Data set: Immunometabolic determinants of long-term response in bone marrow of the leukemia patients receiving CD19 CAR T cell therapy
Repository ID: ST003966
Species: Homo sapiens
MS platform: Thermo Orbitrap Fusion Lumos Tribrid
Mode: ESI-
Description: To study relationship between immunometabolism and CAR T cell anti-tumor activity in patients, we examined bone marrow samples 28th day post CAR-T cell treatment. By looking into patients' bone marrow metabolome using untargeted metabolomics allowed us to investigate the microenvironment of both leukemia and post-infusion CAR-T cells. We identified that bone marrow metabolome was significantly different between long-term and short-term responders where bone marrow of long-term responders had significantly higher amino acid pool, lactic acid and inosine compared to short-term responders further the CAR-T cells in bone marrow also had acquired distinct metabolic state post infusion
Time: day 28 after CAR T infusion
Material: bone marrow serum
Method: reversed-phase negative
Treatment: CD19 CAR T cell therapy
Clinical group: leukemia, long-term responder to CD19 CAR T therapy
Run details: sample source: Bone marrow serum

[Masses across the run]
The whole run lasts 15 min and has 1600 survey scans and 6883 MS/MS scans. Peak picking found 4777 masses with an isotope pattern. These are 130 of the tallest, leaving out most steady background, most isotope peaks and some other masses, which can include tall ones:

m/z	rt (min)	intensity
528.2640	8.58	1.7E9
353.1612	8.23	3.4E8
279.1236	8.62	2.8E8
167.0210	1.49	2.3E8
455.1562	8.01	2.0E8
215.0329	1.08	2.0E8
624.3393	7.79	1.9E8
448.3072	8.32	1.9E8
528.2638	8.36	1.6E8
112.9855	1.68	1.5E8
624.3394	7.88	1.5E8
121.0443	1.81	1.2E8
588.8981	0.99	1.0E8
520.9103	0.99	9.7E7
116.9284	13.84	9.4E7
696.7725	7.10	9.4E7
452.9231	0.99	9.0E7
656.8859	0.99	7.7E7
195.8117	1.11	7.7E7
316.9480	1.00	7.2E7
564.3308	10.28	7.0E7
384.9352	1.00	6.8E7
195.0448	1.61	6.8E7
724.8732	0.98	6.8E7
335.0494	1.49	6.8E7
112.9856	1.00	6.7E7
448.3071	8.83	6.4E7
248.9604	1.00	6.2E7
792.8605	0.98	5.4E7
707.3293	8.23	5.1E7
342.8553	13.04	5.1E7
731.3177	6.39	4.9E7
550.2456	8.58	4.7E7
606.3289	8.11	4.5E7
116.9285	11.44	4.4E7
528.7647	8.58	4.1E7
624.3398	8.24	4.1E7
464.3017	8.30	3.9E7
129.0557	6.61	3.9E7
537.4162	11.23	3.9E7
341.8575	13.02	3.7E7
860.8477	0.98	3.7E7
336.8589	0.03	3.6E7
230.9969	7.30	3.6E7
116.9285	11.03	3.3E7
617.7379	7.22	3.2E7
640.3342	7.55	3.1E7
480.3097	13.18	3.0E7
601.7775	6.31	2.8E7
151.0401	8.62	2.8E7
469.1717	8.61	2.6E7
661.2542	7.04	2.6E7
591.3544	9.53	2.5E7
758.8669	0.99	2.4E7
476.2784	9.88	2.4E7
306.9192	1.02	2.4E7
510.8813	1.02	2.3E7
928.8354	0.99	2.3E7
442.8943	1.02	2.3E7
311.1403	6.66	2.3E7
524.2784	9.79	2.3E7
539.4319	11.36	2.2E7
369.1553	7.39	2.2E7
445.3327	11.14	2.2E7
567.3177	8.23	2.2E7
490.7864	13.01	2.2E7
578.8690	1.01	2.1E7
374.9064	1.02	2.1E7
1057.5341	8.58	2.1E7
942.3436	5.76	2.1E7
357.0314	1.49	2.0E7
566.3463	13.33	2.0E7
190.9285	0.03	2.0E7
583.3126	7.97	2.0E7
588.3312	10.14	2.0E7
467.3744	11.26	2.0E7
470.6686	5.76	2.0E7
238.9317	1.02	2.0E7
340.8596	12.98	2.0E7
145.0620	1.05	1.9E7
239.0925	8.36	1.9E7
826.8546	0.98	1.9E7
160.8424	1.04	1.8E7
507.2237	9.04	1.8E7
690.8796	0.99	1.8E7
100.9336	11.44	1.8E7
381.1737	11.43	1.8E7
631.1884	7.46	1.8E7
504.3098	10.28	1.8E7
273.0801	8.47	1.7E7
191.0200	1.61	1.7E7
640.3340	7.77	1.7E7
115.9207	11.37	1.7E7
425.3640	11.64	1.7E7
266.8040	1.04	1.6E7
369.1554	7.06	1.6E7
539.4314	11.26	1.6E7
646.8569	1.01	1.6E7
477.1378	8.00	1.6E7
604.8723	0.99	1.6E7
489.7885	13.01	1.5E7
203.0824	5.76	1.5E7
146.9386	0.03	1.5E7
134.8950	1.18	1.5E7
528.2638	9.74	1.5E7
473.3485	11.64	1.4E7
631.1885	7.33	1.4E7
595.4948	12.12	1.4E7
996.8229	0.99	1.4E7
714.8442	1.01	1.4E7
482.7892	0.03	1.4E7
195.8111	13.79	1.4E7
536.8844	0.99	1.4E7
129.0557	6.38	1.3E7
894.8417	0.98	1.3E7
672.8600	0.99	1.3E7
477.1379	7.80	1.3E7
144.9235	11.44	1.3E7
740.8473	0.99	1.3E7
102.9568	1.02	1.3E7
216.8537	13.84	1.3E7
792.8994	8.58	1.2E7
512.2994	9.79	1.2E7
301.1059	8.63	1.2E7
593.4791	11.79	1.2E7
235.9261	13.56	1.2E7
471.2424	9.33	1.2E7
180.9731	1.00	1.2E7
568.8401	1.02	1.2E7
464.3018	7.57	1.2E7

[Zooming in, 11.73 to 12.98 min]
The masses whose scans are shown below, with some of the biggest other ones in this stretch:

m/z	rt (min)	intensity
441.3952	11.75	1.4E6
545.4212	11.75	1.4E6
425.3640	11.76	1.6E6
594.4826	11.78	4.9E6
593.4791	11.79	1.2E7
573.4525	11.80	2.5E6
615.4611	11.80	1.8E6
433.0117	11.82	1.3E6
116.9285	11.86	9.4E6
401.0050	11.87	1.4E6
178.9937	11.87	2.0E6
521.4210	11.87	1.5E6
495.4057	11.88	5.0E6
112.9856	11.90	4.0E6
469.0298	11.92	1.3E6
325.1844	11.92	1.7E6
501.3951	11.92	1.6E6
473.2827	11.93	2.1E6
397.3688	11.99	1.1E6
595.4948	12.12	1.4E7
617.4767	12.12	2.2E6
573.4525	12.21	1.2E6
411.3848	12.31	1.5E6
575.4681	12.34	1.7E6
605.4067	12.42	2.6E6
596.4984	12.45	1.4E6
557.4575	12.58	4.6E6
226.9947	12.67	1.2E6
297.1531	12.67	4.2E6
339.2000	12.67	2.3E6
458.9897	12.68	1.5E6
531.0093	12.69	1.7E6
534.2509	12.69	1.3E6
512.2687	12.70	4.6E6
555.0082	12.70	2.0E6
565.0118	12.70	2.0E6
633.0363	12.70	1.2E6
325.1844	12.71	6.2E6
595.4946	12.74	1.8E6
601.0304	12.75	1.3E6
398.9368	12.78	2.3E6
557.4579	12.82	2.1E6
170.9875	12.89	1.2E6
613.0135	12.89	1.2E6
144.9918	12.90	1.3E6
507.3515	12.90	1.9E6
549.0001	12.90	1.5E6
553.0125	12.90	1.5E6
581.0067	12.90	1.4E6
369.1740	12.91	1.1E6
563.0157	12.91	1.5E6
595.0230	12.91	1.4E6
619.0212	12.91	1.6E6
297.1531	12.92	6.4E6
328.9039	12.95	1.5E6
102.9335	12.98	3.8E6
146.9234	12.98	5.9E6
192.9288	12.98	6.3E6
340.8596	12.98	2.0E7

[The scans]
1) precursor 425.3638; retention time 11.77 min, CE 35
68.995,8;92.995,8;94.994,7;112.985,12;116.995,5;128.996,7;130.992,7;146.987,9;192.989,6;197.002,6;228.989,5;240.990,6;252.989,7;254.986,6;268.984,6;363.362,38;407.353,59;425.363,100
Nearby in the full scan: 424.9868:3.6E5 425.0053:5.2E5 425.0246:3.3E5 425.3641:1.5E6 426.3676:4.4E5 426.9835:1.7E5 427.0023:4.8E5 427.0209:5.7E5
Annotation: The ion is C26H49O4-.

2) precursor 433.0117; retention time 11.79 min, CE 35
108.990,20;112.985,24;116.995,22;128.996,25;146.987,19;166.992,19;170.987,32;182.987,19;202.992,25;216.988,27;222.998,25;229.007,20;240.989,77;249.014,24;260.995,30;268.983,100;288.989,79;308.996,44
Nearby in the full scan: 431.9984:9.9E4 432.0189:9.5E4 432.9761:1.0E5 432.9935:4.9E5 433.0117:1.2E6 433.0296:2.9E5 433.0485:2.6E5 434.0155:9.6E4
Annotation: Reads as metal adduct ion. Confidence 0.56.

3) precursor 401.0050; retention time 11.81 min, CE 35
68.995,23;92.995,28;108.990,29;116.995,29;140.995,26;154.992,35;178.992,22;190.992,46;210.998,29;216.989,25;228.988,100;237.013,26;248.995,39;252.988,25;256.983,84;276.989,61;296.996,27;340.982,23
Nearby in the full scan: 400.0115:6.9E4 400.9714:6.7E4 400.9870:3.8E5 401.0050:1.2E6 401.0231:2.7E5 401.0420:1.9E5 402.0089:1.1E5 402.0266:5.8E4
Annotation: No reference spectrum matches. No confident formula. Neutral losses: C2H4O2 to 340.982.

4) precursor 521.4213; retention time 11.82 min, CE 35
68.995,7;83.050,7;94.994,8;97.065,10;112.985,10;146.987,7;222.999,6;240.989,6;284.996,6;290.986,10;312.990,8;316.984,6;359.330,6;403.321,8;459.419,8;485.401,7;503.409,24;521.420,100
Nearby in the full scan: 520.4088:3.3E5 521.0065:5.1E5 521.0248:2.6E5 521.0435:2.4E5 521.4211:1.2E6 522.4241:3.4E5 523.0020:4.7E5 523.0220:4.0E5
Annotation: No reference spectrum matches. No confident formula.

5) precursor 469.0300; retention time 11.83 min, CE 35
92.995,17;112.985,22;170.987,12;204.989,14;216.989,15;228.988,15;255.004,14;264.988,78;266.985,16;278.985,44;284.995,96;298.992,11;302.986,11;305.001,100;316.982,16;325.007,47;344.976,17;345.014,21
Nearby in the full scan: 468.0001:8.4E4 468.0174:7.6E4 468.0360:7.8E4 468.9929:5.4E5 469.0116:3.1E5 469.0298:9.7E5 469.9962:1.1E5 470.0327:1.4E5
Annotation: Reads as metal adduct ion. Confidence 0.62.

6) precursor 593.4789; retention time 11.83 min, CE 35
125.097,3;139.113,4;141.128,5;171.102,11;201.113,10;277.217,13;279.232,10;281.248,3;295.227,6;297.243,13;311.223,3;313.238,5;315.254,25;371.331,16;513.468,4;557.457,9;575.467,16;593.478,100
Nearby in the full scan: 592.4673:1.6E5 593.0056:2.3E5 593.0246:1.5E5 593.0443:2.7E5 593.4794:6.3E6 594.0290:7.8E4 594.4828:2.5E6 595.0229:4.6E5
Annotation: Ion C36H65O6-, likely [M-H]- of C36H66O6; structure open.

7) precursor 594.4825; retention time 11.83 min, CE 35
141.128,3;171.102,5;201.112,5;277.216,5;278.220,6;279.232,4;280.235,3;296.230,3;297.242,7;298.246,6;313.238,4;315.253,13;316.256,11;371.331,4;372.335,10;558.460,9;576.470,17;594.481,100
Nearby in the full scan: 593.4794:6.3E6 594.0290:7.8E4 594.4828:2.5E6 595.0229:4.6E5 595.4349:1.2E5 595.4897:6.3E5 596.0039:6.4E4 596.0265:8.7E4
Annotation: The ion is C36H65O6-. The selected precursor is its M+1 isotope peak.

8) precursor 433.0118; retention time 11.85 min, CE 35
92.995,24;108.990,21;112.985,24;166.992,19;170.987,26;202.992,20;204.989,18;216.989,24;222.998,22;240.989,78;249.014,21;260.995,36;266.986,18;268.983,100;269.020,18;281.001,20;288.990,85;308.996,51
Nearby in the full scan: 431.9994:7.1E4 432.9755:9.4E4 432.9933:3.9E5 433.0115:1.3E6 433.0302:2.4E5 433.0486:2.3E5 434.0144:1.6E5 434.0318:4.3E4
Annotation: Reads as metal adduct ion. Confidence 0.56.

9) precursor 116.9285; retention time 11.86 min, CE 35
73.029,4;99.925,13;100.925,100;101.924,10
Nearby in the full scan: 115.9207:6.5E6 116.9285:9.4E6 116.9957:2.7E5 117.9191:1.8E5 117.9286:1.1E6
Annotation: Reads as inorganic or metal-containing ion. Confidence 0.80.

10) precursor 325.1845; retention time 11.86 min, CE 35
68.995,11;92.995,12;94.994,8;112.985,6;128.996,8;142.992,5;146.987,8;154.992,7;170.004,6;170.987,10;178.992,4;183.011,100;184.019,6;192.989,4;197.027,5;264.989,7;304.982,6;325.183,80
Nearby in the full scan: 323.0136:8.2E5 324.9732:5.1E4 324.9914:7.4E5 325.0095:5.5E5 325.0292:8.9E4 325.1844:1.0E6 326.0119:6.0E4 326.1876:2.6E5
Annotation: Ion C18H29O3S-, likely [M-H]- of C18H30O3S; structure open. Confidence 0.86. The spectrum may be mixed.
Chance of each structure for C18H30O3S [M-H]-:
Dodecylbenzenesulfonic acid, CCCCCCCCCCCCc1ccc(S(=O)(=O)O)cc1: 26%
4-dodecan-3-ylbenzenesulfonic acid, CCCCCCCCCC(CC)c1ccc(S(=O)(=O)O)cc1: 13%
2-dodecylbenzenesulfonic acid, CCCCCCCCCCCCc1ccccc1S(=O)(=O)O: 7%
none of these: 54%
Annotated peaks:
183.011 C8H7O3S-
197.027 C9H9O3S-
325.183 precursor

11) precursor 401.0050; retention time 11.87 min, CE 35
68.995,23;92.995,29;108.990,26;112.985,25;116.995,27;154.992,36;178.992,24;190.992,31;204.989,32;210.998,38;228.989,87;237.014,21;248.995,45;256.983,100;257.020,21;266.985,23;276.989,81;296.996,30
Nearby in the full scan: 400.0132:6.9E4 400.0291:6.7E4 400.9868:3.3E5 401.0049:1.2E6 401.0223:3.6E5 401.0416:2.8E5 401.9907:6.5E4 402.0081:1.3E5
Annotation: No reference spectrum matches. No confident formula.

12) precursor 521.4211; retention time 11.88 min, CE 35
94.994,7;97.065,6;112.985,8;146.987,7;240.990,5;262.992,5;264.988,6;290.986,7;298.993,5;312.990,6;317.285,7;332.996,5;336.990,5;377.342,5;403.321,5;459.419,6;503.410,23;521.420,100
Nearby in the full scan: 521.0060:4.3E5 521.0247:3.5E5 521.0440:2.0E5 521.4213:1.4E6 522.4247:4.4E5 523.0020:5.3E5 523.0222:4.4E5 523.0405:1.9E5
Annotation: Tentative composition C32H57O5-.

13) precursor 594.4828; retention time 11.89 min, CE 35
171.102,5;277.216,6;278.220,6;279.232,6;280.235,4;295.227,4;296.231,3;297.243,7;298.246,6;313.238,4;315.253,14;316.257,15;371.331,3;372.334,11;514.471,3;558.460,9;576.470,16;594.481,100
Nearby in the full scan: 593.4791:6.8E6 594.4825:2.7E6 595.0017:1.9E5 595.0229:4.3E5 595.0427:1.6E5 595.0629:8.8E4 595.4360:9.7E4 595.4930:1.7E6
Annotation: The ion is C36H65O6-. The selected precursor is its M+1 isotope peak.

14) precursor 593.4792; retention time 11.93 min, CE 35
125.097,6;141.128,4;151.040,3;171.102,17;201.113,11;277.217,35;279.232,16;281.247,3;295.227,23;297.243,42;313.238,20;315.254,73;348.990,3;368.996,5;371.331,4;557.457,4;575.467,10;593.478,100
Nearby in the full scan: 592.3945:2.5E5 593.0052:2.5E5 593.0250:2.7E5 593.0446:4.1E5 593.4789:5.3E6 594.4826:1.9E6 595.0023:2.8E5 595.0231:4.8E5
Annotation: The ion is C36H65O6-.

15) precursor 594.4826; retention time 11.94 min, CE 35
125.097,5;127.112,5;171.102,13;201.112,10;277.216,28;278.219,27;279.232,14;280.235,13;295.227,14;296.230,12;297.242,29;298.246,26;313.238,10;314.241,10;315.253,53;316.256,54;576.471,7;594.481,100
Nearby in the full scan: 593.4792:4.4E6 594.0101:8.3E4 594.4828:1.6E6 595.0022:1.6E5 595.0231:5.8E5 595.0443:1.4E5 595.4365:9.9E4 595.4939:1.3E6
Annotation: Ion C36H65O6-, likely [M-H]- of C36H66O6; structure open. The selected precursor is its M+1 isotope peak. Confidence 0.92.

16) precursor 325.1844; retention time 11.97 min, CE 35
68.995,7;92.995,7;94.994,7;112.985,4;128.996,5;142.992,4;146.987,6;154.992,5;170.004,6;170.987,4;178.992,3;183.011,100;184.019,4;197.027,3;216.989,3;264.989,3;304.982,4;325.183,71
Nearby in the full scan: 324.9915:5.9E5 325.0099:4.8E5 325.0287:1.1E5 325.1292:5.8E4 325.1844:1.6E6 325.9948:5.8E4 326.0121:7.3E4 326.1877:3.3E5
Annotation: Ion C18H29O3S-, likely [M-H]- of C18H30O3S; structure open. A better scan would help confirm this. Confidence 0.91.
Chance of each structure for C18H30O3S [M-H]-:
Dodecylbenzenesulfonic acid, CCCCCCCCCCCCc1ccc(S(=O)(=O)O)cc1: 23%
4-dodecan-3-ylbenzenesulfonic acid, CCCCCCCCCC(CC)c1ccc(S(=O)(=O)O)cc1: 8%
none of these: 69%
Annotated peaks:
183.011 C8H7O3S-
325.183 precursor

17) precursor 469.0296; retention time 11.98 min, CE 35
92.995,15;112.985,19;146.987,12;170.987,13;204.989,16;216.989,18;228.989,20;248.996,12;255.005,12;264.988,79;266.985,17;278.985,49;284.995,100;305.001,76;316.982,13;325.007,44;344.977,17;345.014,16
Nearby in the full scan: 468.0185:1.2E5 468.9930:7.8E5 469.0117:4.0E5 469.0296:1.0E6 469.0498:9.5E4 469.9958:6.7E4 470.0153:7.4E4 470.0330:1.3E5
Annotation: Reads as metal adduct ion. Confidence 0.62. The spectrum may be mixed.

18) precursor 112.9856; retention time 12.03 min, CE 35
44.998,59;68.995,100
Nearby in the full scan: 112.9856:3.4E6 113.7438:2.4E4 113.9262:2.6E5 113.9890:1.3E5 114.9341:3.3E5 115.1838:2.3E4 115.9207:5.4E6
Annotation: The ion is C2F3O2-. Possibly formed in the source. Confidence 0.98.
Annotated peaks:
68.995 CF3- loss of CO2

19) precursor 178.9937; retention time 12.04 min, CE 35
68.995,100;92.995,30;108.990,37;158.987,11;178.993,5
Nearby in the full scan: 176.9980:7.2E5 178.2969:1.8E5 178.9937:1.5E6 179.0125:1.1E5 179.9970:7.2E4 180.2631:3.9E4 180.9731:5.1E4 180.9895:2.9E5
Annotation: The ion is C4HF6O-. Confidence 0.98.
Annotated peaks:
68.995 CF3-
92.995 C3F3- loss of CHF3O
108.990 C3F3O- loss of CHF3
158.987 C4F5O- loss of HF
178.993 precursor

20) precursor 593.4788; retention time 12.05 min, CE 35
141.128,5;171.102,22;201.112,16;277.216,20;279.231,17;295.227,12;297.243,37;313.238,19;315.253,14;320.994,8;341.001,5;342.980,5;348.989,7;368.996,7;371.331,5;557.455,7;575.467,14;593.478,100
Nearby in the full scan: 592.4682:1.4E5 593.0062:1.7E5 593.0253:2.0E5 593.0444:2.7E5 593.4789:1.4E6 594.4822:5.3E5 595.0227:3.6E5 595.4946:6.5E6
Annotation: A weak lead: FA 36:3;O4, C36H66O6, [M-H]-. Confidence 0.55.
Annotated peaks:
141.128 C9H17O-
171.102 C9H15O3-
201.112 C10H17O4-
277.216 C18H29O2-
279.231 C18H31O2-
295.227 C18H31O3-
297.243 C18H33O3-
313.238 C18H33O4-
315.253 C18H35O4-
371.331 C26H43O-
557.455 C36H61O4- loss of 2 H2O
593.478 precursor

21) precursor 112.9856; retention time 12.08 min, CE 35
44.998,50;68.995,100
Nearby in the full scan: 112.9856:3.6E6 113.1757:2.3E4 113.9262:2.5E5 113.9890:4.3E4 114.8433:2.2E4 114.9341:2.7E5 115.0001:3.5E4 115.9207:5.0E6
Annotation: The ion is C2F3O2-. Confidence 0.98. Class: Carboxylic acids and derivatives. Possibly formed in the source.
Annotated peaks:
68.995 CF3- loss of CO2

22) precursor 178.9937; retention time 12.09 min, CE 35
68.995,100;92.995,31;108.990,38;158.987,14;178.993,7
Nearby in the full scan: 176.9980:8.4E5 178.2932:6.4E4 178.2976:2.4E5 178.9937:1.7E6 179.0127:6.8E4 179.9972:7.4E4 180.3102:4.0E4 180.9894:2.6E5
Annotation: The ion is C4HF6O-. Confidence 0.98.
Annotated peaks:
68.995 CF3-
92.995 C3F3- loss of CHF3O
108.990 C3F3O- loss of CHF3
158.987 C4F5O- loss of HF
178.993 precursor

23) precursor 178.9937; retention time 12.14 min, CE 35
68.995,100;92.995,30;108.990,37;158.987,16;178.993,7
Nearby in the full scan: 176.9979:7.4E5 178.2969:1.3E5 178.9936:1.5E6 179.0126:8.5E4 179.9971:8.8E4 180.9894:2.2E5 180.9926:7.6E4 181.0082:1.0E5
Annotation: The ion is C4HF6O-. Confidence 0.98.
Annotated peaks:
68.995 CF3-
92.995 C3F3- loss of CHF3O
108.990 C3F3O- loss of CHF3
158.987 C4F5O- loss of HF
178.993 precursor

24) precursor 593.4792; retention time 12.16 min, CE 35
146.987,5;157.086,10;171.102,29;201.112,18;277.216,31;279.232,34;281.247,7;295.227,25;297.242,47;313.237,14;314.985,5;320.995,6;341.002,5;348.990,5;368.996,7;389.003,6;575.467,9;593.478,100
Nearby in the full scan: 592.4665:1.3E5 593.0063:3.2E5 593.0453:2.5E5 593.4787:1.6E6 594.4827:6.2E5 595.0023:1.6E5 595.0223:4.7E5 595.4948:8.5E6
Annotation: The ion is C36H65O6-. Confidence 0.98.
Annotated peaks:
157.086 C8H13O3-
171.102 C9H15O3-
201.112 C10H17O4-
277.216 C18H29O2-
279.232 C18H31O2-
281.247 C18H33O2-
295.227 C18H31O3-
297.242 C18H33O3-
313.237 C18H33O4-
575.467 C36H63O5- loss of H2O
593.478 precursor

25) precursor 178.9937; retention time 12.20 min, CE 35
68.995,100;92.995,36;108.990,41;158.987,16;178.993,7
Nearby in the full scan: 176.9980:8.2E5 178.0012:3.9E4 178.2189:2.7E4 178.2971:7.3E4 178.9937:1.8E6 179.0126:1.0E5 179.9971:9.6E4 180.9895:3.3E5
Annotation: The ion is C4HF6O-. Confidence 0.98.
Annotated peaks:
68.995 CF3-
92.995 C3F3- loss of CHF3O
108.990 C3F3O- loss of CHF3
158.987 C4F5O- loss of HF
178.993 precursor

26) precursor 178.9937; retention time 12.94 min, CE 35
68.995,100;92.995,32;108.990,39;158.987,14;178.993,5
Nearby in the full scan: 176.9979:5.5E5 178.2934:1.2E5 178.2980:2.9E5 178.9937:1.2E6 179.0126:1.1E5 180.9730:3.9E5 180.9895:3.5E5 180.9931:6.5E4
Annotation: The ion is C4HF6O-. Confidence 0.98.
Annotated peaks:
68.995 CF3-
92.995 C3F3- loss of CHF3O
108.990 C3F3O- loss of CHF3
158.987 C4F5O- loss of HF
178.993 precursor

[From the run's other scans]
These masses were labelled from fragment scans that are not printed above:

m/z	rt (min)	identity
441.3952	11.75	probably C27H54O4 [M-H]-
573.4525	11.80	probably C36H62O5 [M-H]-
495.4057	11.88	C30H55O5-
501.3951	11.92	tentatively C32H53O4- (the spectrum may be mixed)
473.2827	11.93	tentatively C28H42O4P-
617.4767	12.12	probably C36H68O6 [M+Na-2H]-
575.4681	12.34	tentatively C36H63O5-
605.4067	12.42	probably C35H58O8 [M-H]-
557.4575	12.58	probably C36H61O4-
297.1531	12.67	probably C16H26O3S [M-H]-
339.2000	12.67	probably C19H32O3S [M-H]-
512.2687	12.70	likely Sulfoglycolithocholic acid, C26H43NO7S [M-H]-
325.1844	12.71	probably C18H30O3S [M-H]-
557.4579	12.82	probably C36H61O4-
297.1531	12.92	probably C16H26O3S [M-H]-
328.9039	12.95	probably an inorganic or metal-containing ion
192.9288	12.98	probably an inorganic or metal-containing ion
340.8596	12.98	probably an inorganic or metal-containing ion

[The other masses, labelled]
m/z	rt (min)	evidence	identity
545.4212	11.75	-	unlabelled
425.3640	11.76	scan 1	probably C26H49O4-
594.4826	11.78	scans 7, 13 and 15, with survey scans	probably an isotope peak of 593.4791
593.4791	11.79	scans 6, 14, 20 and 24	tentatively FA 36:3;O4, C36H66O6 [M-H]-
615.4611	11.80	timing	probably [M+Na-2H]- of the molecule that gives 593.4791 (tentatively FA 36:3;O4)
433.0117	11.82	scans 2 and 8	probably a metal adduct ion
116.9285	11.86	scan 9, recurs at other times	probably an inorganic or metal-containing ion (perhaps background, or a peak's tail)
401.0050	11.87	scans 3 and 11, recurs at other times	unlabelled (perhaps background, or a peak's tail)
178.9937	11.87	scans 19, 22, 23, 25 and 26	C4HF6O-
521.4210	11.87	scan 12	tentatively C32H57O5-
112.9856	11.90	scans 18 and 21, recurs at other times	C2F3O2- (perhaps background, or a peak's tail)
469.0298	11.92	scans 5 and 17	probably a metal adduct ion
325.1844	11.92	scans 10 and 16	probably C18H30O3S [M-H]- (the spectrum may be mixed)
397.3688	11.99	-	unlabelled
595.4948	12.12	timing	probably [M-H]- of the molecule that gives 617.4767 (C36H68O6)
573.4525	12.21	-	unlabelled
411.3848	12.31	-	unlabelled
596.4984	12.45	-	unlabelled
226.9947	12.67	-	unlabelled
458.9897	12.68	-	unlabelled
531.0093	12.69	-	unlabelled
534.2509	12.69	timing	probably [M+Na-2H]- of the molecule that gives 512.2687 (likely Sulfoglycolithocholic acid)
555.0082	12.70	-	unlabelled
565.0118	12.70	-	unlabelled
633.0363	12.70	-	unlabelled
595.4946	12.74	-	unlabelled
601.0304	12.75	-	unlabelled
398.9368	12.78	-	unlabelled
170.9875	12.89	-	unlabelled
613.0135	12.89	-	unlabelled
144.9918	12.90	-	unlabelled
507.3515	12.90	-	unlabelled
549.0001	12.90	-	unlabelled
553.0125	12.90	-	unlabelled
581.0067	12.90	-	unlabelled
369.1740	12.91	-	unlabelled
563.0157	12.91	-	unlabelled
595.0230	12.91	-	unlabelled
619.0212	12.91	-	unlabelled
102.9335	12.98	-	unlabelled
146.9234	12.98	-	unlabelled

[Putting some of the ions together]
- At 11.79 min, 2 masses probably come from one molecule, tentatively FA 36:3;O4 (C36H66O6): 593.4791 [M-H]- and 615.4611 [M+Na-2H]-.
- At 12.12 min, 2 masses probably come from one molecule, C36H68O6: 617.4767 [M+Na-2H]- and 595.4948 [M-H]-.
- At 12.70 min, 2 masses probably come from one molecule, likely Sulfoglycolithocholic acid (C26H43NO7S): 512.2687 [M-H]- and 534.2509 [M+Na-2H]-.